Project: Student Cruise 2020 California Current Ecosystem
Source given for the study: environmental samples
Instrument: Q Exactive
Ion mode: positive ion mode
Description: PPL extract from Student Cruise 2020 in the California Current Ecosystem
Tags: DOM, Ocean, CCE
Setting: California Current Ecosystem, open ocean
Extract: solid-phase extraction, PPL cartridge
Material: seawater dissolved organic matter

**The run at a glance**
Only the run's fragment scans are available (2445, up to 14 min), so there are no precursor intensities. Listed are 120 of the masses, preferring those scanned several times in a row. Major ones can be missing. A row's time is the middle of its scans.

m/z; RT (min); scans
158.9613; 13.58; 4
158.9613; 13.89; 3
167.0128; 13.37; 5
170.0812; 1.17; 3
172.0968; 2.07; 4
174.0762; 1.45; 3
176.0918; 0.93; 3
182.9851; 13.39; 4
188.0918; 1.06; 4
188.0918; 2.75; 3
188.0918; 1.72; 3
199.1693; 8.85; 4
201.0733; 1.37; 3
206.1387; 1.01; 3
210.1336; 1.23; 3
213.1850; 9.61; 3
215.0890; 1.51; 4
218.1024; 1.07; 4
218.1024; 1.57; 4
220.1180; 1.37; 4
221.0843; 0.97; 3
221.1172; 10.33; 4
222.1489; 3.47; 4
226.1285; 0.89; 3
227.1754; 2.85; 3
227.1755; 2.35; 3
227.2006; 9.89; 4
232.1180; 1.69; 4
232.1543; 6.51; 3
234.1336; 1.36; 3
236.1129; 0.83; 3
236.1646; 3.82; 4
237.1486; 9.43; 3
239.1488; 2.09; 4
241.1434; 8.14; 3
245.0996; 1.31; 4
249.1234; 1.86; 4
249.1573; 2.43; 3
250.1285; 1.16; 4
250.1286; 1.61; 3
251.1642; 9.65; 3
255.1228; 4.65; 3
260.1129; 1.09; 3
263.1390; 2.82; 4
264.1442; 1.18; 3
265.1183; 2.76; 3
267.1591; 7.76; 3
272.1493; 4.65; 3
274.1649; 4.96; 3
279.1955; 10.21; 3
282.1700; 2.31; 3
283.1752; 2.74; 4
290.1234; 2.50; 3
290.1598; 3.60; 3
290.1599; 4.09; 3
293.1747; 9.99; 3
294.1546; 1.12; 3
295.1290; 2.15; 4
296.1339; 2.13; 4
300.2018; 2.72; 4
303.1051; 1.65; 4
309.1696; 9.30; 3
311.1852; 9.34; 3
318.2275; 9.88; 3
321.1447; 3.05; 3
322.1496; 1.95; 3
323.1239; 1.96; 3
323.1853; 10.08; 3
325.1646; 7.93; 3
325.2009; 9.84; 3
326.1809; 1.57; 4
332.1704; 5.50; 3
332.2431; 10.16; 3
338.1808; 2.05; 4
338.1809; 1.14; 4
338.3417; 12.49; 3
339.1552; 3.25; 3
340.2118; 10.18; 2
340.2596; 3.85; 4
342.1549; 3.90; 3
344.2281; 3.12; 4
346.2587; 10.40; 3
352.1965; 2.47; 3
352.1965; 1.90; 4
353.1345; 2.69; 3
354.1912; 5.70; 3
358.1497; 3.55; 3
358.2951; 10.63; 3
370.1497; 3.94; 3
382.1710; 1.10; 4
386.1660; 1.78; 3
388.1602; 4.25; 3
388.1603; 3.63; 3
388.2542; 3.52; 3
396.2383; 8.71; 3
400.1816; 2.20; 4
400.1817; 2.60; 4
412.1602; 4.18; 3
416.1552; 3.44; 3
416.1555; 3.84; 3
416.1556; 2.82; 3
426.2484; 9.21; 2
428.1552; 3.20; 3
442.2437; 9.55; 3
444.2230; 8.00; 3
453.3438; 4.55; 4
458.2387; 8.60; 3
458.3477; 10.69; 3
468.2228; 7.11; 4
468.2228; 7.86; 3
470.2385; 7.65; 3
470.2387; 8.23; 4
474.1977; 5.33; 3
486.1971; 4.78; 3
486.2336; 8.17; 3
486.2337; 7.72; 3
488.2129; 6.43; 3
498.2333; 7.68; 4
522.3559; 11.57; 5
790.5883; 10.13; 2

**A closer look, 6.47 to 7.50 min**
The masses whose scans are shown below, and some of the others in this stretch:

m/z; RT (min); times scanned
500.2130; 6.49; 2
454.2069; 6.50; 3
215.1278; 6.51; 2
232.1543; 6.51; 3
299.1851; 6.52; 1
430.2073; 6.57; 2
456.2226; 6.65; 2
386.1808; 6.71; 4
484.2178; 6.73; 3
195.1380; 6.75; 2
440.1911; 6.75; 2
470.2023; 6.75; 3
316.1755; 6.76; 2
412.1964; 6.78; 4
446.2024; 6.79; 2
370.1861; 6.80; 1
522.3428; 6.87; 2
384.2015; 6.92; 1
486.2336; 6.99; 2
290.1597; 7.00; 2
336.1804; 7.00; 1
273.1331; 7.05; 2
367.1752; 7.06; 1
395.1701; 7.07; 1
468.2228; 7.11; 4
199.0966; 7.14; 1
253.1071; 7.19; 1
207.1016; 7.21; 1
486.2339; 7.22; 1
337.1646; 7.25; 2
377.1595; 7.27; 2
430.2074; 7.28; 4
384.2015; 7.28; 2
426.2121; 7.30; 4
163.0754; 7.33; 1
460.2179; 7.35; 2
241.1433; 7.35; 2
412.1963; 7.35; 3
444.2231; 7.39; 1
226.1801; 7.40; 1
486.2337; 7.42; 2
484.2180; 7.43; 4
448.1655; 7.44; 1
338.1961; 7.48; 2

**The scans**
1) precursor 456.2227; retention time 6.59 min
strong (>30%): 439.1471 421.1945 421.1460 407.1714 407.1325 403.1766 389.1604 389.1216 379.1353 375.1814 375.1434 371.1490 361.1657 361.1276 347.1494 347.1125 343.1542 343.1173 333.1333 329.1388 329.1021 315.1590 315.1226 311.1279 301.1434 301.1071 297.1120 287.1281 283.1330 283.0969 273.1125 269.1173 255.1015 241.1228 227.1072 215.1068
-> Ion formula C22H34NO9+; adduct and structure open.

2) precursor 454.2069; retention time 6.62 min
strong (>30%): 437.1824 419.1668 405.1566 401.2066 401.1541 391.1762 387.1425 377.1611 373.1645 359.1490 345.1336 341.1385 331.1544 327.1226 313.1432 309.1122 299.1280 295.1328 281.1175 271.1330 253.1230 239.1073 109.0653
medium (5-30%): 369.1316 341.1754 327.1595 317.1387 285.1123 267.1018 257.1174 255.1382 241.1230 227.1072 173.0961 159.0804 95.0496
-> Ion formula C22H32NO9+; adduct and structure open.
Peak formulas, by exact mass:
- 95.0496 C6H7O+
- 109.0653 C7H9O+
- 159.0804 C11H11O+
- 173.0961 C12H13O+
- 227.1072 C15H15O2+
- 239.1073 C16H15O2+
- 241.1230 C16H17O2+
- 255.1382 C17H19O2+ loss of C5H13NO7
- 257.1174 C16H17O3+ loss of C6H15NO6
- 271.1330 C17H19O3+ loss of C5H13NO6
- 295.1328 C19H19O3+
- 309.1122 C19H17O4+
- 317.1387 C18H21O5+ loss of C4H11NO4
- 327.1595 C20H23O4+
- 331.1544 C19H23O5+ loss of C3H9NO4
- 341.1385 C20H21O5+
- 341.1754 C21H25O4+
- 345.1336 C19H21O6+
- 377.1611 C20H25O7+ loss of C2H7NO2
- 391.1762 C21H27O7+ loss of CH5NO2
- 401.2066 C19H31NO8+•
- 405.1566 C21H25O8+
- 437.1824 C22H29O9+ loss of NH3

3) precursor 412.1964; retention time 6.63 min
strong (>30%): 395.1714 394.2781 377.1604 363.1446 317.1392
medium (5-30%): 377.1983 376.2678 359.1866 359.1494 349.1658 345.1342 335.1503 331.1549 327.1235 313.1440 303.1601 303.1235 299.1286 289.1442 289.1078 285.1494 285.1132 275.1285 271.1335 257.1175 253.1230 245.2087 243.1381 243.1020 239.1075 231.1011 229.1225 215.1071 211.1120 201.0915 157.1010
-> Likely formula C20H26O8 ([M+NH4]+, ion C20H30NO8+).
Peak formulas, by exact mass:
- 157.1010 C12H13+
- 201.0915 C13H13O2+
- 211.1120 C15H15O+
- 215.1071 C14H15O2+ loss of C6H15NO6
- 229.1225 C15H17O2+ loss of C5H13NO6
- 243.1381 C16H19O2+ loss of C4H11NO6
- 253.1230 C17H17O2+
- 271.1335 C17H19O3+
- 275.1285 C16H19O4+ loss of C4H11NO4
- 285.1132 C17H17O4+
- 285.1494 C18H21O3+
- 289.1442 C17H21O4+ loss of C3H9NO4
- 299.1286 C18H19O4+
- 303.1235 C17H19O5+
- 303.1601 C18H23O4+ loss of C2H7NO4
- 313.1440 C19H21O4+
- 317.1392 C18H21O5+
- 327.1235 C19H19O5+
- 331.1549 C19H23O5+
- 335.1503 C18H23O6+ loss of C2H7NO2
- 345.1342 C19H21O6+
- 349.1658 C19H25O6+ loss of CH5NO2
- 359.1494 C20H23O6+ loss of 2 H2O + NH3
- 363.1446 C19H23O7+
- 377.1604 C20H25O7+ loss of H2O + NH3
- 395.1714 C20H27O8+ loss of NH3

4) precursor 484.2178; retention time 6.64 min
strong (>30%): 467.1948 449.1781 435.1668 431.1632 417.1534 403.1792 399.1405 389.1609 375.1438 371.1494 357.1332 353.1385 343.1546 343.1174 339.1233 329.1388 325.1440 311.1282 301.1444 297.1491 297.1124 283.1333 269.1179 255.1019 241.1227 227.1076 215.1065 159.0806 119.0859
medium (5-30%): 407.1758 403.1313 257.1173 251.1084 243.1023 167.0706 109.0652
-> Likely formula C23H30O10 ([M+NH4]+, ion C23H34NO10+).

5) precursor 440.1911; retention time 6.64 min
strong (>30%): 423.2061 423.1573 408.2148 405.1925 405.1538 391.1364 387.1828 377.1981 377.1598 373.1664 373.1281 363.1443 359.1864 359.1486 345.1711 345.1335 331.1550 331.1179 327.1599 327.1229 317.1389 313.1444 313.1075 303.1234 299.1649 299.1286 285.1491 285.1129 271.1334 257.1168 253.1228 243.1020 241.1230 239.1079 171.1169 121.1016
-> Likely formula C21H26O9 ([M+NH4]+, ion C21H30NO9+).
Peak formulas, by exact mass:
- 121.1016 C9H13+
- 171.1169 C13H15+
- 239.1079 C16H15O2+
- 241.1230 C16H17O2+ loss of C5H13NO7
- 243.1020 C15H15O3+ loss of C6H15NO6
- 271.1334 C17H19O3+ loss of C4H11NO6
- 285.1491 C18H21O3+ loss of C3H9NO6
- 299.1286 C18H19O4+
- 299.1649 C19H23O3+ loss of C2H7NO6
- 303.1234 C17H19O5+ loss of C4H11NO4
- 313.1075 C18H17O5+
- 313.1444 C19H21O4+
- 317.1389 C18H21O5+ loss of C3H9NO4
- 327.1229 C19H19O5+
- 327.1599 C20H23O4+
- 331.1179 C18H19O6+
- 331.1550 C19H23O5+ loss of C2H7NO4
- 345.1335 C19H21O6+
- 345.1711 C20H25O5+ loss of CH5NO4
- 363.1443 C19H23O7+ loss of C2H7NO2
- 377.1598 C20H25O7+ loss of CH5NO2

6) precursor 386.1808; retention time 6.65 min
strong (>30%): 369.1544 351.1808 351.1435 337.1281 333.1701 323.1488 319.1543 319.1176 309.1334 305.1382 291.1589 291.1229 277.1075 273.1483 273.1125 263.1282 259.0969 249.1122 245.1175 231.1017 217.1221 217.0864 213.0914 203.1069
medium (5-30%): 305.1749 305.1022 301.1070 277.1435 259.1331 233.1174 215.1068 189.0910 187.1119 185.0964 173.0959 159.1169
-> Likely formula C18H24O8 ([M+NH4]+, ion C18H28NO8+).

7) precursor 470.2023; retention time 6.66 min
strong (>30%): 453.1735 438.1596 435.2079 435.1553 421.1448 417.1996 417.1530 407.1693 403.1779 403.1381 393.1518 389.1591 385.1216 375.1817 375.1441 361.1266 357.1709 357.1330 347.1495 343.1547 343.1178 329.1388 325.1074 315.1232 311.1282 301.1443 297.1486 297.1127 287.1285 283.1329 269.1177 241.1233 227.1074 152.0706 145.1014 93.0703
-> Ion formula C22H32NO10+; adduct and structure open.
Peak formulas, by exact mass:
- 93.0703 C7H9+
- 145.1014 C11H13+
- 152.0706 C8H10NO2+
- 227.1074 C15H15O2+
- 241.1233 C16H17O2+
- 287.1285 C17H19O4+ loss of C5H13NO6
- 297.1486 C19H21O3+
- 301.1443 C18H21O4+ loss of C4H11NO6
- 311.1282 C19H19O4+
- 325.1074 C19H17O5+
- 329.1388 C19H21O5+
- 343.1178 C19H19O6+
- 343.1547 C20H23O5+
- 347.1495 C19H23O6+ loss of C3H9NO4
- 357.1709 C21H25O5+
- 375.1441 C20H23O7+
- 375.1817 C21H27O6+ loss of CH5NO4
- 417.1996 C19H31NO9+•

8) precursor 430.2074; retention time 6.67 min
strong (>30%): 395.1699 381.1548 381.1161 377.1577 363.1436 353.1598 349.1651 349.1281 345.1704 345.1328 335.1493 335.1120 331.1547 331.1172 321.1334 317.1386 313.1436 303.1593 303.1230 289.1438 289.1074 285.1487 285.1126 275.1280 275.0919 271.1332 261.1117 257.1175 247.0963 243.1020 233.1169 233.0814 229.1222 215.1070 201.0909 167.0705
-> Likely formula C20H28O9 ([M+NH4]+, ion C20H32NO9+).
Peak formulas, by exact mass:
- 167.0705 C9H11O3+
- 201.0909 C13H13O2+
- 215.1070 C14H15O2+
- 229.1222 C15H17O2+
- 233.0814 C13H13O4+
- 271.1332 C17H19O3+
- 285.1126 C17H17O4+
- 285.1487 C18H21O3+
- 289.1438 C17H21O4+
- 303.1230 C17H19O5+
- 303.1593 C18H23O4+
- 313.1436 C19H21O4+
- 317.1386 C18H21O5+
- 321.1334 C17H21O6+
- 331.1547 C19H23O5+
- 335.1493 C18H23O6+
- 349.1651 C19H25O6+
- 353.1598 C18H25O7+ loss of C2H7NO2
- 381.1548 C19H25O8+

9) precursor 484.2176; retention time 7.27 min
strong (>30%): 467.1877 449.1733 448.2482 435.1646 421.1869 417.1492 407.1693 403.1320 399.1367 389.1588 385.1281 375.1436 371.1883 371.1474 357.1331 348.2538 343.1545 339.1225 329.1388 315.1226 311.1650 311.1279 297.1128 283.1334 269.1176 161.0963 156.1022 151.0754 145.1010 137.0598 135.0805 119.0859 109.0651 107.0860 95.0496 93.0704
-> Ion formula C23H34NO10+; adduct and structure open.

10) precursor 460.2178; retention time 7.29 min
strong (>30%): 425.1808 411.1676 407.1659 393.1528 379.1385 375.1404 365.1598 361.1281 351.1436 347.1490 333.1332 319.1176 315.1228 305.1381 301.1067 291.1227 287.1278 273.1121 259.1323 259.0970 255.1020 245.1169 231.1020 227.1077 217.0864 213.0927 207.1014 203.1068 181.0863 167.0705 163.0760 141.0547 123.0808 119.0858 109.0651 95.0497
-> Likely formula C21H30O10 ([M+NH4]+, ion C21H34NO10+).

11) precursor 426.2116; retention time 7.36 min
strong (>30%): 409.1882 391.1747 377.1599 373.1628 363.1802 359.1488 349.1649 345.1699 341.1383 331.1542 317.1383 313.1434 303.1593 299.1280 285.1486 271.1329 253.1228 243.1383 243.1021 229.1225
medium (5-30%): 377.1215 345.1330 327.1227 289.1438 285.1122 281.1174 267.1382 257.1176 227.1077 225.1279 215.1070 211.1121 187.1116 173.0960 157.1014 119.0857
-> Likely formula C21H28O8 ([M+NH4]+, ion C21H32NO8+).
Peak formulas, by exact mass:
- 119.0857 C9H11+
- 157.1014 C12H13+
- 173.0960 C12H13O+
- 187.1116 C13H15O+
- 211.1121 C15H15O+
- 215.1070 C14H15O2+
- 225.1279 C16H17O+
- 227.1077 C15H15O2+
- 229.1225 C15H17O2+ loss of C6H15NO6
- 243.1383 C16H19O2+ loss of C5H13NO6
- 267.1382 C18H19O2+
- 281.1174 C18H17O3+
- 285.1486 C18H21O3+
- 289.1438 C17H21O4+ loss of C4H11NO4
- 299.1280 C18H19O4+
- 303.1593 C18H23O4+ loss of C3H9NO4
- 331.1542 C19H23O5+
- 345.1699 C20H25O5+
- 349.1649 C19H25O6+ loss of C2H7NO2
- 377.1599 C20H25O7+
- 409.1882 C21H29O8+ loss of NH3

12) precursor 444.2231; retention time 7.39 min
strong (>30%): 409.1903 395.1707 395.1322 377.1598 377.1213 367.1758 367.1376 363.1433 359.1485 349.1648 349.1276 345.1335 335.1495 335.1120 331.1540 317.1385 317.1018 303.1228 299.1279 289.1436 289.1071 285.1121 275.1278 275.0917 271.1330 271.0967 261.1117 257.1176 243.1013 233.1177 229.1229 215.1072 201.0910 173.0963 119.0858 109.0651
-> Likely formula C21H30O9 ([M+NH4]+, ion C21H34NO9+).

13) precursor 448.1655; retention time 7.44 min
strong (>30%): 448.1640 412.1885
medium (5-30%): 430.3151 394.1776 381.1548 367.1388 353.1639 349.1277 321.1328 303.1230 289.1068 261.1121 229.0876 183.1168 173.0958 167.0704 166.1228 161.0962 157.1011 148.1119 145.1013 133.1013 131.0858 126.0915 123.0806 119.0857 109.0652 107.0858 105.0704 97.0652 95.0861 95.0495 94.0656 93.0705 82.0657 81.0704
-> Fragments with one fitting formula: 166.1228 C10H16NO+, 161.0962 C11H13O+, 145.1013 C11H13+, 133.1013 C10H13+, 131.0858 C10H11+, 126.0915 C7H12NO+, 123.0806 C8H11O+, 119.0857 C9H11+, 109.0652 C7H9O+, 107.0858 C8H11+, 105.0704 C8H9+, 97.0652 C6H9O+, 95.0861 C7H11+, 95.0495 C6H7O+, 94.0656 C6H8N+, 93.0705 C7H9+, 82.0657 C5H8N+, 81.0704 C6H9+. No confident formula. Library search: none.

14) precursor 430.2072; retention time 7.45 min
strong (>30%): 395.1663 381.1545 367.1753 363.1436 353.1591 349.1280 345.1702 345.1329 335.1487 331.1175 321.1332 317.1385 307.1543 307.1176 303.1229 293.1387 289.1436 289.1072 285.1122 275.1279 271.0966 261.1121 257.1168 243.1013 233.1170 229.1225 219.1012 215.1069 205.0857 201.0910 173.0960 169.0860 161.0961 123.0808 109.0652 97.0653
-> Likely formula C20H28O9 ([M+NH4]+, ion C20H32NO9+).

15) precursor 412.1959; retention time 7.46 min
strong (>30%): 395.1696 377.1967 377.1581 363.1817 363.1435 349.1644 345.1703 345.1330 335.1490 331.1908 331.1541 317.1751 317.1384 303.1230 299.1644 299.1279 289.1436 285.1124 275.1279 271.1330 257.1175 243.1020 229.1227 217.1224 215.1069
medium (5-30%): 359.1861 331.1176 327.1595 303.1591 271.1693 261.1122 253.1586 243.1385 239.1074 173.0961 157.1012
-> Likely formula C20H26O8 ([M+NH4]+, ion C20H30NO8+).
Peak formulas, by exact mass:
- 157.1012 C12H13+
- 173.0961 C12H13O+
- 215.1069 C14H15O2+ loss of C6H15NO6
- 217.1224 C14H17O2+ loss of C6H13NO6
- 229.1227 C15H17O2+ loss of C5H13NO6
- 243.1385 C16H19O2+ loss of C4H11NO6
- 253.1586 C18H21O+
- 261.1122 C15H17O4+ loss of C5H13NO4
- 271.1330 C17H19O3+
- 271.1693 C18H23O2+ loss of C2H7NO6
- 275.1279 C16H19O4+ loss of C4H11NO4
- 285.1124 C17H17O4+
- 289.1436 C17H21O4+ loss of C3H9NO4
- 299.1279 C18H19O4+
- 299.1644 C19H23O3+
- 303.1230 C17H19O5+
- 317.1384 C18H21O5+
- 317.1751 C19H25O4+ loss of CH5NO4
- 335.1490 C18H23O6+ loss of C2H7NO2

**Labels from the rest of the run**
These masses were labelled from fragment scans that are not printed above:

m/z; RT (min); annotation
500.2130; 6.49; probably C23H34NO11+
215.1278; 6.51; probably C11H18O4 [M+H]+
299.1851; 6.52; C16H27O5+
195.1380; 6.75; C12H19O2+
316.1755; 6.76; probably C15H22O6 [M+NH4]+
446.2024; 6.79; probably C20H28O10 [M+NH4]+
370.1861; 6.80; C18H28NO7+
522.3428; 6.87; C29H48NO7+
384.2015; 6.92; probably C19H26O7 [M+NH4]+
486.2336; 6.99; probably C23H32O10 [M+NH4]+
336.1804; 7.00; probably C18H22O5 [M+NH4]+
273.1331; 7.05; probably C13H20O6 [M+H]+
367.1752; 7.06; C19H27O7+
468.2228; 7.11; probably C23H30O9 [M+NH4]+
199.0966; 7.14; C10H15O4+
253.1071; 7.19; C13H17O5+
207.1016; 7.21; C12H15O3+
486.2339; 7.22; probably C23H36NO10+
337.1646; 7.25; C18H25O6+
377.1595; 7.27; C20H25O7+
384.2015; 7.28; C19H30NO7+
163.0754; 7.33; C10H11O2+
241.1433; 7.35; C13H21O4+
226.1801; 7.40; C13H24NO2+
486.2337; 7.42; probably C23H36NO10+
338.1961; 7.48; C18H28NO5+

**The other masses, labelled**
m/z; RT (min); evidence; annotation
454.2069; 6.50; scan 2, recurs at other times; C22H32NO9+ (perhaps background, or a peak's tail)
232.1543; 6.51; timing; probably [M+NH4]+ of the molecule that gives 215.1278 (C11H18O4)
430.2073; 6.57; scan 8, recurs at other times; probably C20H28O9 [M+NH4]+ (perhaps background, or a peak's tail)
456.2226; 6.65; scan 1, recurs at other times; probably C22H34NO9+ (perhaps background, or a peak's tail)
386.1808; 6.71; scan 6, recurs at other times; probably C18H24O8 [M+NH4]+ (perhaps background, or a peak's tail)
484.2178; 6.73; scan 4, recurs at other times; probably C23H30O10 [M+NH4]+ (perhaps background, or a peak's tail)
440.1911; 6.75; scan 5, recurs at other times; probably C21H26O9 [M+NH4]+ (perhaps background, or a peak's tail)
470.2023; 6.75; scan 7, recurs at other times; C22H32NO10+ (perhaps background, or a peak's tail)
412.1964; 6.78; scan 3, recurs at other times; probably C20H26O8 [M+NH4]+ (perhaps background, or a peak's tail)
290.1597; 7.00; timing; probably [M+NH4]+ of the molecule that gives 273.1331 (C13H20O6)
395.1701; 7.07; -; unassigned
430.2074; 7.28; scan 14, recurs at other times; probably C20H28O9 [M+NH4]+ (perhaps background, or a peak's tail)
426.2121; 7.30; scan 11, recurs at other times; probably C21H28O8 [M+NH4]+ (perhaps background, or a peak's tail)
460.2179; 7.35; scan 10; probably C21H30O10 [M+NH4]+
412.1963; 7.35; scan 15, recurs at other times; probably C20H26O8 [M+NH4]+ (perhaps background, or a peak's tail)
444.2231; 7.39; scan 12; probably C21H30O9 [M+NH4]+
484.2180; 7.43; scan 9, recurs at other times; probably C23H34NO10+ (perhaps background, or a peak's tail)
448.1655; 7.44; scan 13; unassigned

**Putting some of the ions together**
- At 6.51 min, 2 masses probably come from one molecule, C11H18O4: 215.1278 [M+H]+ and 232.1543 [M+NH4]+.
- At 7.05 min, 2 masses probably come from one molecule, C13H20O6: 273.1331 [M+H]+ and 290.1597 [M+NH4]+.